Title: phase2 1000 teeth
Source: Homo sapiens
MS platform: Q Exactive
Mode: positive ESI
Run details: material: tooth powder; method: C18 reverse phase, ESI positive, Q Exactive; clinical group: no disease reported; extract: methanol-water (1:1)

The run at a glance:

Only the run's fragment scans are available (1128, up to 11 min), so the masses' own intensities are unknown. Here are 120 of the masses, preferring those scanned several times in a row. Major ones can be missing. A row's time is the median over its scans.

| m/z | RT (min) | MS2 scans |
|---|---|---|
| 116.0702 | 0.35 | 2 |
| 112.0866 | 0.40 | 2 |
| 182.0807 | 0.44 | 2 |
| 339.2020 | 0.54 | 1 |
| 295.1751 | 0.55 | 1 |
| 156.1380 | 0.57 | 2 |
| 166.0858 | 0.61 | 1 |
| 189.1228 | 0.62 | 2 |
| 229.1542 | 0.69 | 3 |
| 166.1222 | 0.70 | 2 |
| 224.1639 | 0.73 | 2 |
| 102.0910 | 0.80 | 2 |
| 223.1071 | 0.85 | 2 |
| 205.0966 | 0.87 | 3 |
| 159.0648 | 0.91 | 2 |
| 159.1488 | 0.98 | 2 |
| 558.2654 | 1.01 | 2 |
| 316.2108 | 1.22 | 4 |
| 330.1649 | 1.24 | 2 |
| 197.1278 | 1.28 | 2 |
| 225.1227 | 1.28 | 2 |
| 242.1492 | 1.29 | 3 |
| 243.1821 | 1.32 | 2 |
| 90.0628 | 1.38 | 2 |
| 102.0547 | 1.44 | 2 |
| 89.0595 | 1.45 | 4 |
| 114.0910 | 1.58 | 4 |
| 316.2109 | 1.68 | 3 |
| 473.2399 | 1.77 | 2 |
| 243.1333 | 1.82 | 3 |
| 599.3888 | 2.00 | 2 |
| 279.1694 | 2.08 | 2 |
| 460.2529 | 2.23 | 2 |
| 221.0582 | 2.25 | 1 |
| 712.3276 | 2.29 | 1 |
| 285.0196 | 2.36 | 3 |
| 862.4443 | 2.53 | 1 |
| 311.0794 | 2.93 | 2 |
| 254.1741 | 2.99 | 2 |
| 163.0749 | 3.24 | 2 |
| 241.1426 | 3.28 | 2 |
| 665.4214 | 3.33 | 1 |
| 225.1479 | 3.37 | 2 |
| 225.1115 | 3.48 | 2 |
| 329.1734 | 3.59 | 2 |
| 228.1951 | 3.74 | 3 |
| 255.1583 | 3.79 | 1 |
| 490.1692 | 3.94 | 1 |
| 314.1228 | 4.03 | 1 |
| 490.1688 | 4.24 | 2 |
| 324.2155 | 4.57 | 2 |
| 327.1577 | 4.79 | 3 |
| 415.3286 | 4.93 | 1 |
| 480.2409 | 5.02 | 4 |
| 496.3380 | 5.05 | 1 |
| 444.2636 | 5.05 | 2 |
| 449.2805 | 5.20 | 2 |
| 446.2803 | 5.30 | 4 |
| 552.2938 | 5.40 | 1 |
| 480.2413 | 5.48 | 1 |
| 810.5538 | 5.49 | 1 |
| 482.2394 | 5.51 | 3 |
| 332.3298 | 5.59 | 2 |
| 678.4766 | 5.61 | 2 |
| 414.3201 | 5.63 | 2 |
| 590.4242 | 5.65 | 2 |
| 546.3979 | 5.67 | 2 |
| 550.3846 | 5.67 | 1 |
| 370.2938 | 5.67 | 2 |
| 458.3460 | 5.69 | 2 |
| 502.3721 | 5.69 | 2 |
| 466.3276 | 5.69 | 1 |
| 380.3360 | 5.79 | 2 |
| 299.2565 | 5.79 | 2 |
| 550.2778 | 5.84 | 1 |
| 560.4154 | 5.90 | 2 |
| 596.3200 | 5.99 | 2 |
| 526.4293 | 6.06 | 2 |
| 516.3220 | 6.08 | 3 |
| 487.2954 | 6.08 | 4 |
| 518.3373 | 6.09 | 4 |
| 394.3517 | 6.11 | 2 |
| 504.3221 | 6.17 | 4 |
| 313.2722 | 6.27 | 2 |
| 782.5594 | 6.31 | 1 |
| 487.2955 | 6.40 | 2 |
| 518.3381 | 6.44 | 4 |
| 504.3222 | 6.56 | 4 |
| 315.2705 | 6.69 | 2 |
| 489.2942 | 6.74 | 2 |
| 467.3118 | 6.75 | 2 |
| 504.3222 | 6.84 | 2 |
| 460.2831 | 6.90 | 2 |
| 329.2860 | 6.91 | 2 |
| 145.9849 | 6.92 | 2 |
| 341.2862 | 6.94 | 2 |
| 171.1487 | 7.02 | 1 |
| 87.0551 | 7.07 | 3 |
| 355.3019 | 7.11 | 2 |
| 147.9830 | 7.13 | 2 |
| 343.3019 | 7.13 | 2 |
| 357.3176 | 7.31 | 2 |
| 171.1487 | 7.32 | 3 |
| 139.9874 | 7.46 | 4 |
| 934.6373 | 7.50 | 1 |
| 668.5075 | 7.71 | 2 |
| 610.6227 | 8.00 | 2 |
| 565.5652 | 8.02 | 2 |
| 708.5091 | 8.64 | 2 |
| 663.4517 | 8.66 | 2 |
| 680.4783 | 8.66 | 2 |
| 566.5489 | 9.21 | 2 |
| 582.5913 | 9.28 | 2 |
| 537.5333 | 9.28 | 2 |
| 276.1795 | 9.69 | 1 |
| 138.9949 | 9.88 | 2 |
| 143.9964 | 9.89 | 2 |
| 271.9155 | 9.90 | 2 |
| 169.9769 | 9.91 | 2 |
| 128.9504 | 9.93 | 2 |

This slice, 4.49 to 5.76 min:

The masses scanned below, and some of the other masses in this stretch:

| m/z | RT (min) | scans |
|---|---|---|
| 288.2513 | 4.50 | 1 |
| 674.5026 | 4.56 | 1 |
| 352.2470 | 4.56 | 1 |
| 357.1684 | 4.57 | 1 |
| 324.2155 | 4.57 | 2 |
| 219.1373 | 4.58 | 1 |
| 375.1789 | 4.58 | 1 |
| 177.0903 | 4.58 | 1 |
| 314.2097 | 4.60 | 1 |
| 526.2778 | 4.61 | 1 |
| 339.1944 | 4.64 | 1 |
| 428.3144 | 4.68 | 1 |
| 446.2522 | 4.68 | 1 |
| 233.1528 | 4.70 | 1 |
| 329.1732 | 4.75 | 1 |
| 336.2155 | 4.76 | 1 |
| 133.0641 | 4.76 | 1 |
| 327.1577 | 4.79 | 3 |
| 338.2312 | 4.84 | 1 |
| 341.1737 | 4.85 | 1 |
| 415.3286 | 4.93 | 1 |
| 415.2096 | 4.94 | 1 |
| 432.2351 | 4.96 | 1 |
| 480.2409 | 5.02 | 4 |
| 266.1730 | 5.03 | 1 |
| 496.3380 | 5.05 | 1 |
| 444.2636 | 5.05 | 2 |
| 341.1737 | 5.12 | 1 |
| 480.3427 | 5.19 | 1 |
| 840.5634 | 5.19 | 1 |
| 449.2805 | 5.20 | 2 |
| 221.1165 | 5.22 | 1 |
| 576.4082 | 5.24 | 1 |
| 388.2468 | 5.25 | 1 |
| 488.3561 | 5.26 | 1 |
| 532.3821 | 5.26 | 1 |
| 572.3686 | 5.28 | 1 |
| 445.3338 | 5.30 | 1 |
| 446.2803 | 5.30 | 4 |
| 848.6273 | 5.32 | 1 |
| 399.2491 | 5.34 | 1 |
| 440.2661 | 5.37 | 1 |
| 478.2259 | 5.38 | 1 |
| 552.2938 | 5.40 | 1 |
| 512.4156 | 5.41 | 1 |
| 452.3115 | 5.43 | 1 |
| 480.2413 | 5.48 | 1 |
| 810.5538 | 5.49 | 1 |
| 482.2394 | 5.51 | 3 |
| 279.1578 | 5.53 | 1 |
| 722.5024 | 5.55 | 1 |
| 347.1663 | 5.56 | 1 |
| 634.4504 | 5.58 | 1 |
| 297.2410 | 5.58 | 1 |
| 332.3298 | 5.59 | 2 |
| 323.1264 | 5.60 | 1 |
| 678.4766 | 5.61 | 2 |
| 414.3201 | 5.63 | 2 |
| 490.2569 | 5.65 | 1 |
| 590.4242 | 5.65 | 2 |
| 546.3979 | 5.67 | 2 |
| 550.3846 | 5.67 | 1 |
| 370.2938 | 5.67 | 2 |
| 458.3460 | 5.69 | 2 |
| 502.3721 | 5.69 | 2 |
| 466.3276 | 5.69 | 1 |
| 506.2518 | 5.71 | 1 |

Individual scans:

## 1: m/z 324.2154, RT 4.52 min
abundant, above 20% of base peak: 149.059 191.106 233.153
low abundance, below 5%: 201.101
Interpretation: Likely formula C18H26O4 ([M+NH4]+, ion C18H30NO4+). (p = 0.89).
Peaks: 149.059: C9H9O2+ loss of C9H21NO2; 191.106: C12H15O2+ loss of C6H15NO2; 233.153: C15H21O2+ loss of C3H9NO2

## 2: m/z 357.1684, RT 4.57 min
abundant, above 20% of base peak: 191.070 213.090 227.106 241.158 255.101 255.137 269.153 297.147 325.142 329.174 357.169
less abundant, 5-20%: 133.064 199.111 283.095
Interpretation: Ion formula C21H25O5+; adduct and structure open. (p = 1.00).
Peaks: 133.064: C9H9O+; 191.070: C11H11O3+ loss of C10H14O2; 199.111: C14H15O+ loss of C7H10O4; 213.090: C14H13O2+ loss of C7H12O3; 227.106: C15H15O2+ loss of C6H10O3; 241.158: C17H21O+ loss of C4H4O4; 255.101: C16H15O3+ loss of C5H10O2; 255.137: C17H19O2+ loss of C4H6O3; 269.153: C18H21O2+ loss of C3H4O3; 283.095: C17H15O4+ loss of C4H10O; 297.147: C19H21O3+ loss of C2H4O2; 325.142: C20H21O4+ loss of CH4O; 329.174: C20H25O4+ loss of CO; 357.169: C21H25O5+ precursor

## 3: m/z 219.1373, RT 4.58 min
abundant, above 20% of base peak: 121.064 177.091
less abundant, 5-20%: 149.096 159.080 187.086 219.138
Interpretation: Ion formula C14H19O2+; adduct and structure open. (p = 1.00).
Peaks: 121.064: C8H9O+ loss of C6H10O; 149.096: C10H13O+ loss of C4H6O; 159.080: C11H11O+ loss of C3H8O; 177.091: C11H13O2+ loss of C3H6; 219.138: C14H19O2+ precursor

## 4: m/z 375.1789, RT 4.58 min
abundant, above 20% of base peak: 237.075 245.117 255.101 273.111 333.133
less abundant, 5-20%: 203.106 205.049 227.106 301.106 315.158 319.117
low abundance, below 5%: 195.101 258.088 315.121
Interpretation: Ion formula C21H27O6+; adduct and structure open. (p = 0.99).
Peaks: 195.101: C11H15O3+ loss of C10H12O3; 203.106: C13H15O2+ loss of C8H12O4; 205.049: C11H9O4+ loss of C10H18O2; 227.106: C15H15O2+ loss of C6H12O4; 237.075: C12H13O5+ loss of C9H14O; 245.117: C15H17O3+ loss of C6H10O3; 255.101: C16H15O3+ loss of C5H12O3; 273.111: C16H17O4+ loss of C5H10O2; 301.106: C17H17O5+ loss of C4H10O; 315.121: C18H19O5+ loss of C3H8O; 315.158: C19H23O4+ loss of C2H4O2; 319.117: C17H19O6+ loss of C4H8; 333.133: C18H21O6+ loss of C3H6

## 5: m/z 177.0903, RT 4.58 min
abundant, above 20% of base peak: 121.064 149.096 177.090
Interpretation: Ion formula C11H13O2+; adduct and structure open. (p = 1.00).
Peaks: 121.064: C8H9O+ loss of C3H4O; 149.096: C10H13O+ loss of CO; 177.090: C11H13O2+ precursor

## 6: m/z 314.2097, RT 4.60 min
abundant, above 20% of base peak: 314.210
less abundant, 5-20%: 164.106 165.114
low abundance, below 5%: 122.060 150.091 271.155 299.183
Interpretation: Tentative composition C20H28NO2+. (p = 0.66).
Ranked candidates for C20H27NO2 [M+H]+: 0.14 Cc1cc(O)c(C(C)C)cc1Nc1cc(C(C)C)c(O)cc1C (in silico); 0.86 none of these
Peaks: 122.060: C7H8NO+ loss of C13H20O; 150.091: C9H12NO+ loss of C11H16O; 164.106: C10H14NO+ loss of C10H14O; 165.114: C10H15NO+•; 271.155: C17H21NO2+•; 314.210: C20H28NO2+ precursor

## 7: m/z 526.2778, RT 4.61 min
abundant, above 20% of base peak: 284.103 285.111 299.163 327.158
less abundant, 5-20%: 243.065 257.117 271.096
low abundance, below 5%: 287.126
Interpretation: Tentative formulas, best first: C30H40NO7+ 0.90. Under C30H40NO7+: assigned ions: 327.158 C20H23O4+, 299.163 C19H23O3+, 287.126 C17H19O4+, 285.111 C17H17O4+, 271.096 C16H15O4+, 257.117 C16H17O3+, 243.065 C14H11O4+.

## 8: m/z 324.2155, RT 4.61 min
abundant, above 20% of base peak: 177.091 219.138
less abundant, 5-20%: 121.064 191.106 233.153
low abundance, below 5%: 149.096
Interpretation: Ion formula C18H30NO4+; adduct and structure open. (p = 0.99).
Peaks: 121.064: C8H9O+; 149.096: C10H13O+ loss of C8H17NO3; 177.091: C11H13O2+ loss of C7H17NO2; 191.106: C12H15O2+ loss of C6H15NO2; 219.138: C14H19O2+ loss of C4H11NO2; 233.153: C15H21O2+ loss of C3H9NO2

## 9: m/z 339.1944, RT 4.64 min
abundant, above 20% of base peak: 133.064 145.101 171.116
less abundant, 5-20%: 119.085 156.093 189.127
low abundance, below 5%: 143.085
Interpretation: Ion formula C22H27O3+; adduct and structure open. (p = 1.00). Class: Benzene and substituted derivatives.
Peaks: 119.085: C9H11+; 133.064: C9H9O+; 143.085: C11H11+ loss of C11H16O3; 145.101: C11H13+ loss of C11H14O3; 156.093: C12H12+•; 171.116: C13H15+ loss of C9H12O3; 189.127: C13H17O+ loss of C9H10O2

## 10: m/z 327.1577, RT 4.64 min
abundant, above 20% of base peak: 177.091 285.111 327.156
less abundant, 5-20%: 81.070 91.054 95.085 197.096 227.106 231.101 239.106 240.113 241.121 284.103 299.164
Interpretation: Ion formula C20H23O4+; adduct and structure open. (p = 0.99).
Peaks: 81.070: C6H9+; 91.054: C7H7+; 95.085: C7H11+; 177.091: C11H13O2+ loss of C9H10O2; 197.096: C14H13O+ loss of C6H10O3; 227.106: C15H15O2+ loss of C5H8O2; 231.101: C14H15O3+ loss of C6H8O; 239.106: C16H15O2+ loss of C4H8O2; 240.113: C16H16O2+•; 241.121: C16H17O2+ loss of C4H6O2; 284.103: C17H16O4+•; 285.111: C17H17O4+ loss of C3H6; 299.164: C19H23O3+ loss of CO; 327.156: C20H23O4+ precursor

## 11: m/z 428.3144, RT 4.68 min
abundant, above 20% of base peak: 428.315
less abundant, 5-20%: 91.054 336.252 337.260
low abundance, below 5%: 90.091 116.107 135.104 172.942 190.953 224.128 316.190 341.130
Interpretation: Ion formula C27H42NO3+; adduct and structure open. (p = 1.00).
Peaks: 90.091: C4H12NO+; 91.054: C7H7+; 116.107: C6H14NO+; 224.128: C12H18NO3+; 316.190: C19H26NO3+ loss of C8H16; 336.252: C20H34NO3+ loss of C7H8; 337.260: C20H35NO3+•; 428.315: C27H42NO3+ precursor

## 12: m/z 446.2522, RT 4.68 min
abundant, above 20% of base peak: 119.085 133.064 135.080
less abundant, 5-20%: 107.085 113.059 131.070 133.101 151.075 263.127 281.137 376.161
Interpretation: Likely formula C25H32O6 ([M+NH4]+, ion C25H36NO6+). (p = 0.96).
Ranked candidates for C25H32O6 [M+NH4]+: 0.19 Cc1ccc(C2OC3COC(c4ccc(C(C)C)cc4)OC3C(C(O)CO)O2)cc1C; 0.10 Cc1ccc(C2OCC3OC(c4ccc(C(C)C)cc4)OC(C(O)CO)C3O2)cc1C; 0.05 Cc1ccc(C2OC(C(O)CO)C3OC(c4ccc(C)c(C)c4)OC(C)C3O2)cc1C; 0.66 none of these
Peaks: 107.085: C8H11+; 113.059: C6H9O2+; 119.085: C9H11+; 131.070: C6H11O3+; 133.064: C9H9O+; 133.101: C10H13+; 135.080: C9H11O+; 151.075: C9H11O2+; 263.127: C15H19O4+ loss of C10H17NO2; 281.137: C15H21O5+ loss of C10H15NO

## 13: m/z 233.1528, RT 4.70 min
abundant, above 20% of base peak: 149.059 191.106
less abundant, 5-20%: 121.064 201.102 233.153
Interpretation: Ion formula C15H21O2+; adduct and structure open. (p = 1.00).
Ranked candidates for C15H20O2 [M+H]+: 0.07 Cc1c(O)cc(C(C)C)c2c1C(=O)C(C)(C)C2; 0.05 Cc1cc(O)c(C(C)C)c2c1CCC(C)C2=O; 0.88 none of these
Peaks: 121.064: C8H9O+ loss of C7H12O; 149.059: C9H9O2+ loss of C6H12; 191.106: C12H15O2+ loss of C3H6; 233.153: C15H21O2+ precursor

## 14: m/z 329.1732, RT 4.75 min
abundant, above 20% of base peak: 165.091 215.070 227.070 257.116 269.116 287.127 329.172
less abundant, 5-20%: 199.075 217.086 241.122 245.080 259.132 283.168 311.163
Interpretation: Ion formula C20H25O4+; adduct and structure open. (p = 1.00).
Peaks: 165.091: C10H13O2+ loss of C10H12O2; 199.075: C13H11O2+ loss of C7H14O2; 215.070: C13H11O3+ loss of C7H14O; 217.086: C13H13O3+ loss of C7H12O; 227.070: C14H11O3+ loss of C6H14O; 241.122: C16H17O2+ loss of C4H8O2; 245.080: C14H13O4+ loss of C6H12; 257.116: C16H17O3+ loss of C4H8O; 259.132: C16H19O3+ loss of C4H6O; 269.116: C17H17O3+ loss of C3H8O; 283.168: C19H23O2+ loss of CH2O2; 287.127: C17H19O4+ loss of C3H6; 311.163: C20H23O3+ loss of H2O; 329.172: C20H25O4+ precursor

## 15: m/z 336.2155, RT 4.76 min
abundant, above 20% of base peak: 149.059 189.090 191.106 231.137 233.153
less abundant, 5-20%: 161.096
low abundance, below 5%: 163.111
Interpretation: Ion formula C19H30NO4+; adduct and structure open. (p = 0.97).
Peaks: 149.059: C9H9O2+ loss of C10H21NO2; 161.096: C11H13O+ loss of C8H17NO3; 163.111: C11H15O+ loss of C8H15NO3; 189.090: C12H13O2+ loss of C7H17NO2; 191.106: C12H15O2+ loss of C7H15NO2; 231.137: C15H19O2+ loss of C4H11NO2; 233.153: C15H21O2+ loss of C4H9NO2

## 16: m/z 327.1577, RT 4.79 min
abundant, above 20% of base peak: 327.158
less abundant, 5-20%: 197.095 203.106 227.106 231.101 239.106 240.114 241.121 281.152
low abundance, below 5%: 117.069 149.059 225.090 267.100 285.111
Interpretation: Ion formula C20H23O4+; adduct and structure open. (p = 1.00).
Peaks: 117.069: C9H9+; 149.059: C9H9O2+ loss of C11H14O2; 197.095: C14H13O+ loss of C6H10O3; 203.106: C13H15O2+ loss of C7H8O2; 225.090: C15H13O2+ loss of C5H10O2; 227.106: C15H15O2+ loss of C5H8O2; 231.101: C14H15O3+ loss of C6H8O; 239.106: C16H15O2+ loss of C4H8O2; 240.114: C16H16O2+•; 241.121: C16H17O2+ loss of C4H6O2; 267.100: C17H15O3+ loss of C3H8O; 281.152: C19H21O2+ loss of CH2O2; 285.111: C17H17O4+ loss of C3H6; 327.158: C20H23O4+ precursor

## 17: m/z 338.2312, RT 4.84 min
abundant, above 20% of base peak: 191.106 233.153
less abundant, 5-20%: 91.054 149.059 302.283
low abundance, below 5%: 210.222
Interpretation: Ion formula C19H32NO4+; adduct and structure open. (p = 0.97).
Peaks: 91.054: C7H7+; 149.059: C9H9O2+ loss of C10H23NO2; 191.106: C12H15O2+ loss of C7H17NO2; 210.222: C14H28N+ loss of C5H4O4; 233.153: C15H21O2+ loss of C4H11NO2

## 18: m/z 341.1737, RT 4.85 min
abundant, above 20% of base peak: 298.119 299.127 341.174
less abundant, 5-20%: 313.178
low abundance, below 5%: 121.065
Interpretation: Ion formula C21H25O4+; adduct and structure open. (p = 0.99).
Peaks: 121.065: C8H9O+; 298.119: C18H18O4+•; 299.127: C18H19O4+ loss of C3H6; 313.178: C20H25O3+ loss of CO; 341.174: C21H25O4+ precursor

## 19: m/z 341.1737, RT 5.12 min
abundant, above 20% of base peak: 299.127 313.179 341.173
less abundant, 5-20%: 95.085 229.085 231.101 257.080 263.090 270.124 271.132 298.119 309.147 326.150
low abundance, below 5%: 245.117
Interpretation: Ion formula C21H25O4+; adduct and structure open. (p = 1.00).
Peaks: 95.085: C7H11+; 229.085: C14H13O3+ loss of C7H12O; 231.101: C14H15O3+ loss of C7H10O; 245.117: C15H17O3+ loss of C6H8O; 257.080: C15H13O4+ loss of C6H12; 270.124: C17H18O3+•; 271.132: C17H19O3+ loss of C4H6O; 298.119: C18H18O4+•; 299.127: C18H19O4+ loss of C3H6; 309.147: C20H21O3+ loss of CH4O; 313.179: C20H25O3+ loss of CO; 326.150: C20H22O4+•; 341.173: C21H25O4+ precursor

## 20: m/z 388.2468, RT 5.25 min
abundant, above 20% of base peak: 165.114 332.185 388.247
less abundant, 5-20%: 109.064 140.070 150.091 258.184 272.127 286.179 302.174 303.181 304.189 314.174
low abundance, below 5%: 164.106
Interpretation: Likely formula C23H33NO4 ([M+H]+, ion C23H34NO4+). (p = 0.94).
Peaks: 109.064: C7H9O+; 140.070: C7H10NO2+; 150.091: C9H12NO+; 164.106: C10H14NO+; 165.114: C10H15NO+•; 258.184: C17H24NO+ loss of C6H10O3; 272.127: C16H18NO3+ loss of C7H16O; 286.179: C18H24NO2+ loss of C5H10O2; 302.174: C18H24NO3+ loss of C5H10O; 303.181: C18H25NO3+•; 304.189: C18H26NO3+ loss of C5H8O; 314.174: C19H24NO3+ loss of C4H10O; 332.185: C19H26NO4+ loss of C4H8; 388.247: C23H34NO4+ precursor

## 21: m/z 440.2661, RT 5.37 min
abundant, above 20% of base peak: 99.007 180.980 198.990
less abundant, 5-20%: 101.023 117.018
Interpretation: Tentative: Docusate (C20H38O7S, [M+NH4]+), CCCCC(CC)COC(=O)CC(C(=O)OCC(CC)CCCC)S(=O)(=O)O, or a close isomer.
Peaks: 99.007: C4H3O3+; 101.023: C4H5O3+; 117.018: C4H5O4+; 180.980: C4H5O6S+; 198.990: C4H7O7S+

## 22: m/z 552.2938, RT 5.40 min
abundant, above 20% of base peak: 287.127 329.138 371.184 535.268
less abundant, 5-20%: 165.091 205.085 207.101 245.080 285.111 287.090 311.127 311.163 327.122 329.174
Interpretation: Tentative composition C32H42NO7+. Another ion of the same compound would help confirm this. (p = 0.78).
Peaks: 165.091: C10H13O2+; 205.085: C12H13O3+; 207.101: C12H15O3+; 245.080: C14H13O4+; 285.111: C17H17O4+; 287.090: C16H15O5+; 287.127: C17H19O4+; 311.127: C19H19O4+; 311.163: C20H23O3+; 327.122: C19H19O5+; 329.138: C19H21O5+; 329.174: C20H25O4+; 371.184: C22H27O5+ loss of C10H15NO2; 535.268: C32H39O7+ loss of NH3

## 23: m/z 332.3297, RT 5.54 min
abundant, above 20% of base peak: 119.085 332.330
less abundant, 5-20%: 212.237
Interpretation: Ion formula C23H42N+; adduct and structure open. (p = 1.00). Class: Benzene and substituted derivatives.
Peaks: 119.085: C9H11+; 212.237: C14H30N+ loss of C9H12; 332.330: C23H42N+ precursor

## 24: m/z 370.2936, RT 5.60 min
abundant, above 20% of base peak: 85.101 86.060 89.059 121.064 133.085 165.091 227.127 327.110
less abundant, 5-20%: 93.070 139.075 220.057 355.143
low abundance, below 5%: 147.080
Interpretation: Ion formula C21H40NO4+; adduct and structure open. (p = 1.00). Class: Phenol ethers.
Peaks: 85.101: C6H13+; 93.070: C7H9+; 121.064: C8H9O+; 139.075: C8H11O2+; 147.080: C10H11O+; 165.091: C10H13O2+; 227.127: C12H19O4+ loss of C9H21N

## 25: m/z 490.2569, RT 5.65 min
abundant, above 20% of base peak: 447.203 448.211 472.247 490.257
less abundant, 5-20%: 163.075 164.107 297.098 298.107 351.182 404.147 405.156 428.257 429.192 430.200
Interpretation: Tentative composition C30H36NO5+. (p = 0.70).
Peaks: 163.075: C10H11O2+; 164.107: C10H14NO+; 298.107: C17H16NO4+ loss of C13H20O; 404.147: C24H22NO5+ loss of C6H14; 428.257: C29H34NO2+ loss of CH2O3; 429.192: C27H27NO4+•; 430.200: C27H28NO4+ loss of C3H8O; 447.203: C27H29NO5+•; 448.211: C27H30NO5+ loss of C3H6; 472.247: C30H34NO4+ loss of H2O; 490.257: C30H36NO5+ precursor

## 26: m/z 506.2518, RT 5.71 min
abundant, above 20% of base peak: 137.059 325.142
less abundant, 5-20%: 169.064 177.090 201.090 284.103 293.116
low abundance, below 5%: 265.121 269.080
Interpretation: Likely formula C30H32O6 ([M+NH4]+, ion C30H36NO6+). (p = 0.97).
Ranked candidates for C30H32O6 [M+NH4]+: 0.15 C=CCc1ccc(OCC2c3cc(CC=C)cc(OC)c3OC2c2ccc(O)c(OC)c2)c(OC)c1; 0.85 none of these
Peaks: 137.059: C8H9O2+; 169.064: C12H9O+; 177.090: C11H13O2+; 201.090: C13H13O2+; 265.121: C18H17O2+; 269.080: C16H13O4+; 284.103: C17H16O4+•; 293.116: C19H17O3+; 325.142: C20H21O4+ loss of C10H15NO2

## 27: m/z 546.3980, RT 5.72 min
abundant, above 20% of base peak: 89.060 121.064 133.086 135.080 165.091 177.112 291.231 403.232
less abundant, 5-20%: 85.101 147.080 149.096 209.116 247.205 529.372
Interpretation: Ion formula C29H56NO8+; adduct and structure open. (p = 1.00). Class: Benzene and substituted derivatives.
Peaks: 85.101: C6H13+; 121.064: C8H9O+; 135.080: C9H11O+; 147.080: C10H11O+; 149.096: C10H13O+; 165.091: C10H13O2+; 209.116: C12H17O3+; 247.205: C17H27O+; 291.231: C19H31O2+; 403.232: C20H35O8+ loss of C9H21N; 529.372: C29H53O8+ loss of NH3

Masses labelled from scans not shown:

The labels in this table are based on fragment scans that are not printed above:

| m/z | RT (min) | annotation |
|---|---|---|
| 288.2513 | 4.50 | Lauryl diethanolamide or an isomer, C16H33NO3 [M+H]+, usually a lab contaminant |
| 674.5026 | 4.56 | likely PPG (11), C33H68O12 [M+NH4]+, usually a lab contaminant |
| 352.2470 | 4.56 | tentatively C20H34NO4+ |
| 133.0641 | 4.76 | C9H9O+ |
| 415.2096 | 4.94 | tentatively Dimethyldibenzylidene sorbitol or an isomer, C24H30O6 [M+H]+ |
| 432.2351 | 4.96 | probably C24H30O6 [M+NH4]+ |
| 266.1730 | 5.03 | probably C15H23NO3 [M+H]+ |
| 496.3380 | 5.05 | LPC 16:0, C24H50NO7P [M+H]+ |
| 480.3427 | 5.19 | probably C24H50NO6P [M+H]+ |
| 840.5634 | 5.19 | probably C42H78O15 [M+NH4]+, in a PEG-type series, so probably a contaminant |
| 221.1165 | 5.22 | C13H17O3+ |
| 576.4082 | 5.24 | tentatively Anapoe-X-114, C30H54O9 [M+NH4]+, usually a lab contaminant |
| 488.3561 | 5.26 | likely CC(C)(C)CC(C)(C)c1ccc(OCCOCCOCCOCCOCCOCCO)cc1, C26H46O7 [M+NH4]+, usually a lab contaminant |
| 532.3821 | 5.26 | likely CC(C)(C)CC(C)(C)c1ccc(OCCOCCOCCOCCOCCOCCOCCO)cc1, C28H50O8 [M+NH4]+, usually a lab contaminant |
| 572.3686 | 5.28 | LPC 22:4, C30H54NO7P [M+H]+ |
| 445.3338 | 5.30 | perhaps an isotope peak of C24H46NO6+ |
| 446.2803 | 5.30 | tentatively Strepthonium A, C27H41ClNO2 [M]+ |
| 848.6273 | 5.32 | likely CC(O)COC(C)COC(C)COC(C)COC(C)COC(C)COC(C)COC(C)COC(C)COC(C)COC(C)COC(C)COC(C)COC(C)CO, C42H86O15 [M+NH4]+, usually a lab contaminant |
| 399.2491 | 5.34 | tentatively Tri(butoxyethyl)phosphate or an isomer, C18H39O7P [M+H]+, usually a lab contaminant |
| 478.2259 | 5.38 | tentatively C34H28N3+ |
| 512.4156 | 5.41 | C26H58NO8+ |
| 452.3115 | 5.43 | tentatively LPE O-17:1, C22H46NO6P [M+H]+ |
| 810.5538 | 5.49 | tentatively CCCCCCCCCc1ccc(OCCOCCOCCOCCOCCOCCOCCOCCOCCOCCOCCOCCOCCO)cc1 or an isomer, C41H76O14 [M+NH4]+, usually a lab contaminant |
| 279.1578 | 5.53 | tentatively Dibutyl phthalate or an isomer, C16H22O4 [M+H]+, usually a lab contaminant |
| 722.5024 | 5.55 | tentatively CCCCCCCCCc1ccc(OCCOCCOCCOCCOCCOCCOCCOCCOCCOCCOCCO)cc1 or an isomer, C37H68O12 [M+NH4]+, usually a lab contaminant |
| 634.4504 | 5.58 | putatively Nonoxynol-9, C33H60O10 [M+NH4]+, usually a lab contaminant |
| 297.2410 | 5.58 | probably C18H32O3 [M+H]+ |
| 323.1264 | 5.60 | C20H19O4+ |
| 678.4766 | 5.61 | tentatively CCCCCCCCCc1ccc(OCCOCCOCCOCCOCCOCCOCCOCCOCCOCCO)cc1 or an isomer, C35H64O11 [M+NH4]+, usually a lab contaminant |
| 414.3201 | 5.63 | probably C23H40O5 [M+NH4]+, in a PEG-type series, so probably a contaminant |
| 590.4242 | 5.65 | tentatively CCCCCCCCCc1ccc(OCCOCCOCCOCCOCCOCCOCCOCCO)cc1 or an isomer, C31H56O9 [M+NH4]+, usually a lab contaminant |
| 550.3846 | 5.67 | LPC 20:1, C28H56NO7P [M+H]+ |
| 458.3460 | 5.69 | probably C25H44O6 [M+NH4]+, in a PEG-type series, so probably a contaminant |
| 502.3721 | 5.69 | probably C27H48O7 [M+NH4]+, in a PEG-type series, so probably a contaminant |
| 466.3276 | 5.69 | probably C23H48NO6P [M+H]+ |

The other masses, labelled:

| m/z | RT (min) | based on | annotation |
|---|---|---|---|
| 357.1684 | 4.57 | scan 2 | C21H25O5+ |
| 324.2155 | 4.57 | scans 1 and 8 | probably C18H26O4 [M+NH4]+ |
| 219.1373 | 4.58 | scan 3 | C14H19O2+ |
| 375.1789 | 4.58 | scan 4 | C21H27O6+ |
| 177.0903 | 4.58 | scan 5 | C11H13O2+ |
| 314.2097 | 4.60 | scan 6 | tentatively C20H28NO2+ |
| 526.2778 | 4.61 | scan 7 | unknown |
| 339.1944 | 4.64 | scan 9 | C22H27O3+ |
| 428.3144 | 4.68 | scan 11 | C27H42NO3+ |
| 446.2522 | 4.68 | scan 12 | probably C25H32O6 [M+NH4]+ |
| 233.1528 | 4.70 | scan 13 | C15H21O2+ |
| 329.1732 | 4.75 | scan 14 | C20H25O4+ |
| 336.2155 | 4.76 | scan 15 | C19H30NO4+ |
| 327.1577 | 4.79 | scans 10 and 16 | C20H23O4+ |
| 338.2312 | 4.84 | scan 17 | C19H32NO4+ |
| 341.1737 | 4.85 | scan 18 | C21H25O4+ |
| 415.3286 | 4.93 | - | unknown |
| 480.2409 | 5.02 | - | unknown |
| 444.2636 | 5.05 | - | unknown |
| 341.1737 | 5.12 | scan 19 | C21H25O4+ |
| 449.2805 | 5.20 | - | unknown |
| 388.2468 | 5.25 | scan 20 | probably C23H33NO4 [M+H]+ |
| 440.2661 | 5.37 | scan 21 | tentatively Docusate or an isomer, C20H38O7S [M+NH4]+, usually a lab contaminant |
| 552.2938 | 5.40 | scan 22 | tentatively C32H42NO7+ |
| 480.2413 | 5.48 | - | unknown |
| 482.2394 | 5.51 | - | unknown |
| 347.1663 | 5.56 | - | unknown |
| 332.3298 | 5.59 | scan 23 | C23H42N+ |
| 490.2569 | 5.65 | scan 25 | tentatively C30H36NO5+ |
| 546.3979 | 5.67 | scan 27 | C29H56NO8+, in a PEG-type series, so probably a contaminant |
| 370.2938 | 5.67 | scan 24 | C21H40NO4+, in a PEG-type series, so probably a contaminant |
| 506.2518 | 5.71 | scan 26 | probably C30H32O6 [M+NH4]+ |